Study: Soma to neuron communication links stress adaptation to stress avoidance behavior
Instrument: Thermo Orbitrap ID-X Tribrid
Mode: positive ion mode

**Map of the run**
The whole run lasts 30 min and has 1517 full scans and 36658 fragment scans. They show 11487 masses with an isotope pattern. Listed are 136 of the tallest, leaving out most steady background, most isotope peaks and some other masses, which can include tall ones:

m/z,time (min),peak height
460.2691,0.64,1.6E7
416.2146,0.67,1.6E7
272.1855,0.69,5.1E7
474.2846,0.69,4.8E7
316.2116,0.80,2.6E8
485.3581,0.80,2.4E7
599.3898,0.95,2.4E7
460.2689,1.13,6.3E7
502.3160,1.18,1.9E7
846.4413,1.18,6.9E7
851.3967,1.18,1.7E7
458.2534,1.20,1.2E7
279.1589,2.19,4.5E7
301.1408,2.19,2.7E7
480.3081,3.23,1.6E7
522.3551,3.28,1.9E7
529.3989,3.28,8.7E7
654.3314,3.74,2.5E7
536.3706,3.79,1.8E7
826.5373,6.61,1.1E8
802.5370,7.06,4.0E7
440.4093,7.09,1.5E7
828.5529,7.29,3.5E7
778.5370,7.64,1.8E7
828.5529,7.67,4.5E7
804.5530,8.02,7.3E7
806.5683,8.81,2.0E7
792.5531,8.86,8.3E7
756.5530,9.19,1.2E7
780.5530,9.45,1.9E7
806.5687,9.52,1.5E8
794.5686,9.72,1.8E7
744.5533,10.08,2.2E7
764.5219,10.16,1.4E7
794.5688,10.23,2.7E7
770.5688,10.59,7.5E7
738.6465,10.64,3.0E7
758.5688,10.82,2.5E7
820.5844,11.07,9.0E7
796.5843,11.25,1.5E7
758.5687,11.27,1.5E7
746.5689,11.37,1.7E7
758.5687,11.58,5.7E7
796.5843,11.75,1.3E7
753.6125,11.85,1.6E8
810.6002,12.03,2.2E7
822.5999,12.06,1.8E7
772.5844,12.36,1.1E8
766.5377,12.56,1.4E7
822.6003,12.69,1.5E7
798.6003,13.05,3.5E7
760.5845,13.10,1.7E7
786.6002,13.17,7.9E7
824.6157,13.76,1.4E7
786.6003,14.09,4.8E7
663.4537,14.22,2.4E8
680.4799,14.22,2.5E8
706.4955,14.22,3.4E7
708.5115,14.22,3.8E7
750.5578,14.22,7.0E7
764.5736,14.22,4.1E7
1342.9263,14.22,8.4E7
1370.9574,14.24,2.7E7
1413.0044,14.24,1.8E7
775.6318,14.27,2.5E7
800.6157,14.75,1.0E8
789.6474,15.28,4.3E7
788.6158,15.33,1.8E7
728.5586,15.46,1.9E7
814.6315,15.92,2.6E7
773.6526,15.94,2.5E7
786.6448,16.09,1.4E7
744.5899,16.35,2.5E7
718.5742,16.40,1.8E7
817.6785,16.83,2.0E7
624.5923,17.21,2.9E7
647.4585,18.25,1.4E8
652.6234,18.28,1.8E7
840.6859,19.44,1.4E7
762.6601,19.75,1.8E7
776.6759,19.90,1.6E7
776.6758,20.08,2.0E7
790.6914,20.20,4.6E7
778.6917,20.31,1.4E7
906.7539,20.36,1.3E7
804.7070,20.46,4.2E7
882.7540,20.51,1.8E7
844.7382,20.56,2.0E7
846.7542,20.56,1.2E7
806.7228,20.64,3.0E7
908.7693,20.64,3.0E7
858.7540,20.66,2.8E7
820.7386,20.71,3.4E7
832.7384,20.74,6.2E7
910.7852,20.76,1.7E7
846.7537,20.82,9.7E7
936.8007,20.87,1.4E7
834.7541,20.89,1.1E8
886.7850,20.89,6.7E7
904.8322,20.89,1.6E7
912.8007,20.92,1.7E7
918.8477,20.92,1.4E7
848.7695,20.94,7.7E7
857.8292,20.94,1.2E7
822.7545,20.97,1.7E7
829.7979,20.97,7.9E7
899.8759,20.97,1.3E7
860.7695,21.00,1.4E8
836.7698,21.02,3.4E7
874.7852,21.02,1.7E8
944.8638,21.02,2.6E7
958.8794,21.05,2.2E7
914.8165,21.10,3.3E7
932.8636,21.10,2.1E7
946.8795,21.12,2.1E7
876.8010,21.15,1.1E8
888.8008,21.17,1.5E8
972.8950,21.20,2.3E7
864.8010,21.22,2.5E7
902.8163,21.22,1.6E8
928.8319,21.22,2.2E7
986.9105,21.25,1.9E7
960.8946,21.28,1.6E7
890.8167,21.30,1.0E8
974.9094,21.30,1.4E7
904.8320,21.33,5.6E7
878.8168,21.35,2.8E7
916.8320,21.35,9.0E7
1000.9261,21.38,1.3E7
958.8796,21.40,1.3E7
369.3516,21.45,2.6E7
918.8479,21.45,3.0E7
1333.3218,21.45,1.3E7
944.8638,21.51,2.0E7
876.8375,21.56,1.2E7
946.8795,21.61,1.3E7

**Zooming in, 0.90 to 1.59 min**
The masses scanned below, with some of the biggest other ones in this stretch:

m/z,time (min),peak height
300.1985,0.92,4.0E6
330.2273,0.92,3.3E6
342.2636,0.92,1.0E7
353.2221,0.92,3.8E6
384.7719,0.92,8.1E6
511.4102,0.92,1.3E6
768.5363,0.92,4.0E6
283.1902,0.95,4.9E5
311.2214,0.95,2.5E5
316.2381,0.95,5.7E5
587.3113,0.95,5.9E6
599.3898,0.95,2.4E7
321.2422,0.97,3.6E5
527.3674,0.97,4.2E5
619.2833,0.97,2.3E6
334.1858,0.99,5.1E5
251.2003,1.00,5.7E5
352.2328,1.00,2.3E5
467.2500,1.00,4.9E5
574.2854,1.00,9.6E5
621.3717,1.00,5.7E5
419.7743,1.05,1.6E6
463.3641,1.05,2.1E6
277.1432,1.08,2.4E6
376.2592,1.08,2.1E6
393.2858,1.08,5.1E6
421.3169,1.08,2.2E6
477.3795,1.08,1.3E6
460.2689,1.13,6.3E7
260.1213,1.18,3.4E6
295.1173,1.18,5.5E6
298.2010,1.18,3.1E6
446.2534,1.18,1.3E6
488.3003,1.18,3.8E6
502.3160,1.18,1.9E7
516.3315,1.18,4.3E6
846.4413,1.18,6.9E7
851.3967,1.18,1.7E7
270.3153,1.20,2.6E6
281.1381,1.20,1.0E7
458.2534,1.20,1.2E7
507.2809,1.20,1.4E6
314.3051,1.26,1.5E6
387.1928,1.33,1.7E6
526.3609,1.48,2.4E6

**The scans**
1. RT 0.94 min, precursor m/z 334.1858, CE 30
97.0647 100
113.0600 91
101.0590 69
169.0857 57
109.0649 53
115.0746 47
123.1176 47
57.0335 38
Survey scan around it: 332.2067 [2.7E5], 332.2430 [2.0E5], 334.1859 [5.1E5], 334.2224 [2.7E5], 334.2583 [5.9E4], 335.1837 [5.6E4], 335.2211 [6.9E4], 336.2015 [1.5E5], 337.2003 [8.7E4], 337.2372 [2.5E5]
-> C15H28NO7+; most likely C15H24O7 as [M+NH4]+. No structure assigned.
Assigned peaks:
169.0857 = C9H13O3+
123.1176 = C9H15+
115.0746 = C6H11O2+
113.0600 = C6H9O2+
109.0649 = C7H9O+
101.0590 = C5H9O2+
97.0647 = C6H9O+
57.0335 = C3H5O+

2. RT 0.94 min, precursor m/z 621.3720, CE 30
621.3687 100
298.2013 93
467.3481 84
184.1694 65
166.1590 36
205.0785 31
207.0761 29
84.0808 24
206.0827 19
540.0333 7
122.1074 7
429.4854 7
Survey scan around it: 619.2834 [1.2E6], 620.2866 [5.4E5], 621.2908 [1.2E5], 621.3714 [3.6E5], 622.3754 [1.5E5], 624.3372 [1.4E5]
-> Fragments with one fitting formula: 166.1590 C11H20N+, 84.0808 C5H10N+. Commonly read as 84.0808 (lysine or pipecolate immonium), though other structures fit.

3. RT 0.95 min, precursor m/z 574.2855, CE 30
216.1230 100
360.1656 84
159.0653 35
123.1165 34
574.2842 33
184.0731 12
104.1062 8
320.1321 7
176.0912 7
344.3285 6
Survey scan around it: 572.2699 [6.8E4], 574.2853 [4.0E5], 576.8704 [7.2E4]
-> Tentative composition C27H44NO12+. This scan alone may not settle the call.
Assigned peaks:
574.2842 = C27H44NO12+ (precursor)
360.1656 = C16H26NO8+
216.1230 = C10H18NO4+
176.0912 = C7H14NO4+
159.0653 = C7H11O4+
123.1165 = C9H15+
104.1062 = C5H14NO+

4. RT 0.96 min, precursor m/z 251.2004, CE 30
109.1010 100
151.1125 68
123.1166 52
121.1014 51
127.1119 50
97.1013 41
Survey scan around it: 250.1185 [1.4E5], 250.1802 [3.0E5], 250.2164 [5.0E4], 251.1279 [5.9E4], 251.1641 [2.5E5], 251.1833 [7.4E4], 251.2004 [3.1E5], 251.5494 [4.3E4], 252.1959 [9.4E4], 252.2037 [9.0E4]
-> Composition C16H27O2+; not identified further.
Assigned peaks:
127.1119 = C8H15O+
123.1166 = C9H15+
121.1014 = C9H13+
109.1010 = C8H13+
97.1013 = C7H13+

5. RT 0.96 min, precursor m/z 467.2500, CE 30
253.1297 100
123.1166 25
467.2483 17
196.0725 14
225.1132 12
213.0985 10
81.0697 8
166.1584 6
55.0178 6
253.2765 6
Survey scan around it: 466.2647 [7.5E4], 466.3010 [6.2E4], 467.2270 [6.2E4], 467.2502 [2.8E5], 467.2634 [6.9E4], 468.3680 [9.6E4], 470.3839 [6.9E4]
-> Fragments with one fitting formula: 166.1584 C11H20N+, 123.1166 C9H15+, 81.0697 C6H9+, 55.0178 C3H3O+. Ranked ion formulas (unconfirmed): C22H35N4O7+, score 0.18.

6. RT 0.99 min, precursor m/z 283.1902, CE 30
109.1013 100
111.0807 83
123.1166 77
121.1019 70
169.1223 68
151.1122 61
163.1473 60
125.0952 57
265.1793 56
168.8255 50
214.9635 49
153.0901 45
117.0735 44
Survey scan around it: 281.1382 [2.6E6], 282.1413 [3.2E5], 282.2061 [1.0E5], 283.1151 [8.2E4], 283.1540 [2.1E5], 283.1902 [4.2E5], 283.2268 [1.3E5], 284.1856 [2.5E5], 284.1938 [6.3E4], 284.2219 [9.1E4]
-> Tentative composition C16H27O4+. The spectrum may be mixed.
Structure candidates for C16H26O4 [M+H]+, most likely first:
bis(3-methylbut-2-enyl) hexanedioate, CC(C)=CCOC(=O)CCCCC(=O)OCC=C(C)C, p=6%
CCC=CCC(=O)OCCC=CCCCCCC(=O)O (in silico), p=5%
[(2E,10E)-12-acetyloxydodeca-2,10-dienyl] acetate, CC(=O)OCC=CCCCCCCC=CCOC(C)=O, p=3%
something else, p=86%
Assigned peaks:
265.1793 = C16H25O3+ (H2O lost)
169.1223 = C10H17O2+
163.1473 = C12H19+
153.0901 = C9H13O2+
151.1122 = C10H15O+
125.0952 = C8H13O+
123.1166 = C9H15+
121.1019 = C9H13+
111.0807 = C7H11O+
109.1013 = C8H13+

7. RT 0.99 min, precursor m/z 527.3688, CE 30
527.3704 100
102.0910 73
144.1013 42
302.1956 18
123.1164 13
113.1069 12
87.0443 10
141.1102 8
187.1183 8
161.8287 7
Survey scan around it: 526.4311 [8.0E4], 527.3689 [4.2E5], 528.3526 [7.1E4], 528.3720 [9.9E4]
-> C28H51N2O7+; most likely C28H50N2O7 as [M+H]+. No structure assigned.
Structure candidates for C28H50N2O7 [M+H]+, most likely first:
CC(=O)OCCN1C(C)(C)CC(OC(=O)CCC(=O)OC2CC(C)(C)N(CCO)C(C)(C)C2)CC1(C)C (in silico), p=13%
something else, p=87%
Assigned peaks:
527.3704 = C28H51N2O7+ (precursor)
302.1956 = C15H28NO5+
144.1013 = C7H14NO2+
123.1164 = C9H15+
113.1069 = C6H13N2+
102.0910 = C5H12NO+
87.0443 = C4H7O2+

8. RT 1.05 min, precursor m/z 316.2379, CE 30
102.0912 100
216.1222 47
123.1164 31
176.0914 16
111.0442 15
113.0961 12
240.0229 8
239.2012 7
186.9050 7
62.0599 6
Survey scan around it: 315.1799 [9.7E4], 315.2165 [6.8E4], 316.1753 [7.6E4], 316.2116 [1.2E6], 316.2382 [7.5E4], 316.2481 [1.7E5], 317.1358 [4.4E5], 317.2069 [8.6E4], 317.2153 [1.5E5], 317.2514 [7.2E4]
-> Fragments with one fitting formula: 123.1164 C9H15+, 113.0961 C7H13O+, 111.0442 C6H7O2+, 102.0912 C5H12NO+, 62.0599 C2H8NO+. The spectrum may be mixed.

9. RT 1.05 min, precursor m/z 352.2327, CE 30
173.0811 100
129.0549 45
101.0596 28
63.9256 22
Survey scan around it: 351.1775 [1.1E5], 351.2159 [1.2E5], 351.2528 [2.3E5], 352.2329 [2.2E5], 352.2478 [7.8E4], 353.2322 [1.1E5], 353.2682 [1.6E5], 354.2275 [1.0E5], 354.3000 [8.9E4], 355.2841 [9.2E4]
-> Tentatively 6-[2-[2-(2-butoxyethoxy)ethoxy]ethoxy]-6-oxohexanoic acid, CCCCOCCOCCOCCOC(=O)CCCCC(=O)O (C16H30O7, [M+NH4]+). Class: Carboxylic acids and derivatives.
Structure candidates for C16H30O7 [M+NH4]+, most likely first:
6-[2-[2-(2-butoxyethoxy)ethoxy]ethoxy]-6-oxohexanoic acid, CCCCOCCOCCOCCOC(=O)CCCCC(=O)O, p=63%
something else, p=37%
Assigned peaks:
173.0811 = C8H13O4+
129.0549 = C6H9O3+
101.0596 = C5H9O2+

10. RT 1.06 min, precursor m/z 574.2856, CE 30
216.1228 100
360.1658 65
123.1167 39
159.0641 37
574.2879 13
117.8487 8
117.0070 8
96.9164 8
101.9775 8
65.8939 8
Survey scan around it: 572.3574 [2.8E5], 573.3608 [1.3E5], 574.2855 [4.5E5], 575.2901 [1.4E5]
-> Tentative composition C27H44NO12+. This scan alone may not settle the call.
Assigned peaks:
574.2879 = C27H44NO12+ (precursor)
216.1228 = C10H18NO4+
159.0641 = C7H11O4+
123.1167 = C9H15+

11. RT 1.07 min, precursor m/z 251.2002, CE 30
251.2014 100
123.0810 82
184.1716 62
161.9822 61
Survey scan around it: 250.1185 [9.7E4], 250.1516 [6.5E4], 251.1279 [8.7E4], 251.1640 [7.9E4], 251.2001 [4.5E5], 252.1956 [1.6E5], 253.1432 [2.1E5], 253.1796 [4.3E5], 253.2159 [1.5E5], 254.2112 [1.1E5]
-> Composition C16H27O2+; not identified further. This scan alone may not settle the call.

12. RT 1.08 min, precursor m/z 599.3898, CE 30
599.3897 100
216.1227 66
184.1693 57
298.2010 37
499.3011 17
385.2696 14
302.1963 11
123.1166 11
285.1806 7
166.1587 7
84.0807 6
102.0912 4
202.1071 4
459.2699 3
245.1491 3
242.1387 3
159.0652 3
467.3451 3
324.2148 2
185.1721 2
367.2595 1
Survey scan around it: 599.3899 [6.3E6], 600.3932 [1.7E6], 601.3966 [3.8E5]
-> Ranked ion formulas (unconfirmed): C31H55N2O9+, score 0.76. If C31H55N2O9+: fragment formulas: 499.3011 C25H43N2O8+, 459.2699 C22H39N2O8+, 385.2696 C20H37N2O5+, 302.1963 C15H28NO5+, 298.2010 C16H28NO4+, 285.1806 C14H25N2O4+, 245.1491 C11H21N2O4+, 242.1387 C12H20NO4+, 216.1227 C10H18NO4+, 202.1071 C9H16NO4+, 184.1693 C11H22NO+, 166.1587 C11H20N+, 159.0652 C7H11O4+, 123.1166 C9H15+, 102.0912 C5H12NO+, 84.0807 C5H10N+.

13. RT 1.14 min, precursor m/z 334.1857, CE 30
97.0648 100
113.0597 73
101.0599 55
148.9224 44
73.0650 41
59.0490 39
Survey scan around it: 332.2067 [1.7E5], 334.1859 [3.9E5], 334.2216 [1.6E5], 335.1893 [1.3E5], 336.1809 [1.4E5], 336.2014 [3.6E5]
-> Tentative composition C15H28NO7+.
Assigned peaks:
113.0597 = C6H9O2+
101.0599 = C5H9O2+
97.0648 = C6H9O+
73.0650 = C4H9O+
59.0490 = C3H7O+

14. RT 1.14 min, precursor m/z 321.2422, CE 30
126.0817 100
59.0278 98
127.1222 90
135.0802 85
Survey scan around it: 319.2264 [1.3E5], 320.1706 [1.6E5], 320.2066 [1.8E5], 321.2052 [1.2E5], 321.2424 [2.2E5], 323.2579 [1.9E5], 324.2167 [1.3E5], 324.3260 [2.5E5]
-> Tentative composition C20H33O3+. This scan alone may not settle the call. Some main peaks are unassigned, so the spectrum may be mixed.

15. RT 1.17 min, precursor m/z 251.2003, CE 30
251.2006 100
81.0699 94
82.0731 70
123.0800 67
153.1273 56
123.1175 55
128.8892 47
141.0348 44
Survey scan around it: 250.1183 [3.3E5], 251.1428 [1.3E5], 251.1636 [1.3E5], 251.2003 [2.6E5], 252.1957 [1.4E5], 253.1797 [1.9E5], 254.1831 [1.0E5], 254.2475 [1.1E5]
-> Composition C16H27O2+; not identified further.
Assigned peaks:
251.2006 = C16H27O2+ (precursor)
153.1273 = C10H17O+ (C6H10O lost)
123.1175 = C9H15+
123.0800 = C8H11O+
81.0699 = C6H9+

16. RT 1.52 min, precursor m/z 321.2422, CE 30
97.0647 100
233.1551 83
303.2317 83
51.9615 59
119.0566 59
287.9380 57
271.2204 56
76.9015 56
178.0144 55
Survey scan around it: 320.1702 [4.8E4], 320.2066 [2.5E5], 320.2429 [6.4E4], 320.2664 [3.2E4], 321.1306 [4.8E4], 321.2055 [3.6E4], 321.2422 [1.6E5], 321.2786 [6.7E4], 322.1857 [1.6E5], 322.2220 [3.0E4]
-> Tentative composition C20H33O3+. Some main peaks are unassigned, so the spectrum may be mixed. The spectrum may be mixed.

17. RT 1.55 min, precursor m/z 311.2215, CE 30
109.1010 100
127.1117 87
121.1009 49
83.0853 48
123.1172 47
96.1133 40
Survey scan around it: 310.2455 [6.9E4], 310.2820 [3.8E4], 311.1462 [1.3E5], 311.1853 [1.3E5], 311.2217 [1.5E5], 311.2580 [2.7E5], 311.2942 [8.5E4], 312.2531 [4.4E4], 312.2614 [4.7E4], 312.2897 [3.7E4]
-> Composition C18H31O4+; not identified further.
Assigned peaks:
127.1117 = C8H15O+
123.1172 = C9H15+
121.1009 = C9H13+
109.1010 = C8H13+
83.0853 = C6H11+

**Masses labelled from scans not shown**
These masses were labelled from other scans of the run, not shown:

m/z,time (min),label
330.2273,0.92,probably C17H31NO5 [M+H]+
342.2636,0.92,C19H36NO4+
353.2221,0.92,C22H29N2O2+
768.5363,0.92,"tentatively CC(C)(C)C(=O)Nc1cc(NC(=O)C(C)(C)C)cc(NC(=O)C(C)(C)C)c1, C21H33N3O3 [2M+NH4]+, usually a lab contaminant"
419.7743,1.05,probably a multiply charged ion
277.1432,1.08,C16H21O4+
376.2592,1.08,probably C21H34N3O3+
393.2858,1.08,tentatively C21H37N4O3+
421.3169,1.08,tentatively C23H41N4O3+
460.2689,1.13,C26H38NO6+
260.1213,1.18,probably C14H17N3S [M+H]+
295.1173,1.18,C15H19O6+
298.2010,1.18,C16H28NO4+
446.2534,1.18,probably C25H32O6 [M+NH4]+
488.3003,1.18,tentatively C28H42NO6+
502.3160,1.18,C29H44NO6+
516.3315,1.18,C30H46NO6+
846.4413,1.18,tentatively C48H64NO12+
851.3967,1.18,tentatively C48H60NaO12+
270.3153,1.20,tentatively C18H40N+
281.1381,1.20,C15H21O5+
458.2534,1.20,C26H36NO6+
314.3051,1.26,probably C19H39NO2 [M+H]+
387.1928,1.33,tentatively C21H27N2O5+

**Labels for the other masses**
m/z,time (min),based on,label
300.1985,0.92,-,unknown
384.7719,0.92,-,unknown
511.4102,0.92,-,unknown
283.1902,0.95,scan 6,tentatively C16H27O4+ (the spectrum may be mixed)
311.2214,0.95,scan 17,C18H31O4+
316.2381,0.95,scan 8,unknown
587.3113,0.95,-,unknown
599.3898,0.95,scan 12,unknown
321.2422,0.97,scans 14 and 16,tentatively C20H33O3+ (the spectrum may be mixed)
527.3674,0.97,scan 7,probably C28H50N2O7 [M+H]+
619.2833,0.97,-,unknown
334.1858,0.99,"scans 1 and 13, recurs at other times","probably C15H24O7 [M+NH4]+ (perhaps background, or a peak's tail)"
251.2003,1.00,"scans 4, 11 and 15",C16H27O2+
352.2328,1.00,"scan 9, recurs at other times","tentatively 6-[2-[2-(2-butoxyethoxy)ethoxy]ethoxy]-6-oxohexanoic acid, C16H30O7 [M+NH4]+, usually a lab contaminant (perhaps background, or a peak's tail)"
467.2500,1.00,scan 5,unknown
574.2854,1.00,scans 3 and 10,tentatively C27H44NO12+
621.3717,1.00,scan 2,unknown
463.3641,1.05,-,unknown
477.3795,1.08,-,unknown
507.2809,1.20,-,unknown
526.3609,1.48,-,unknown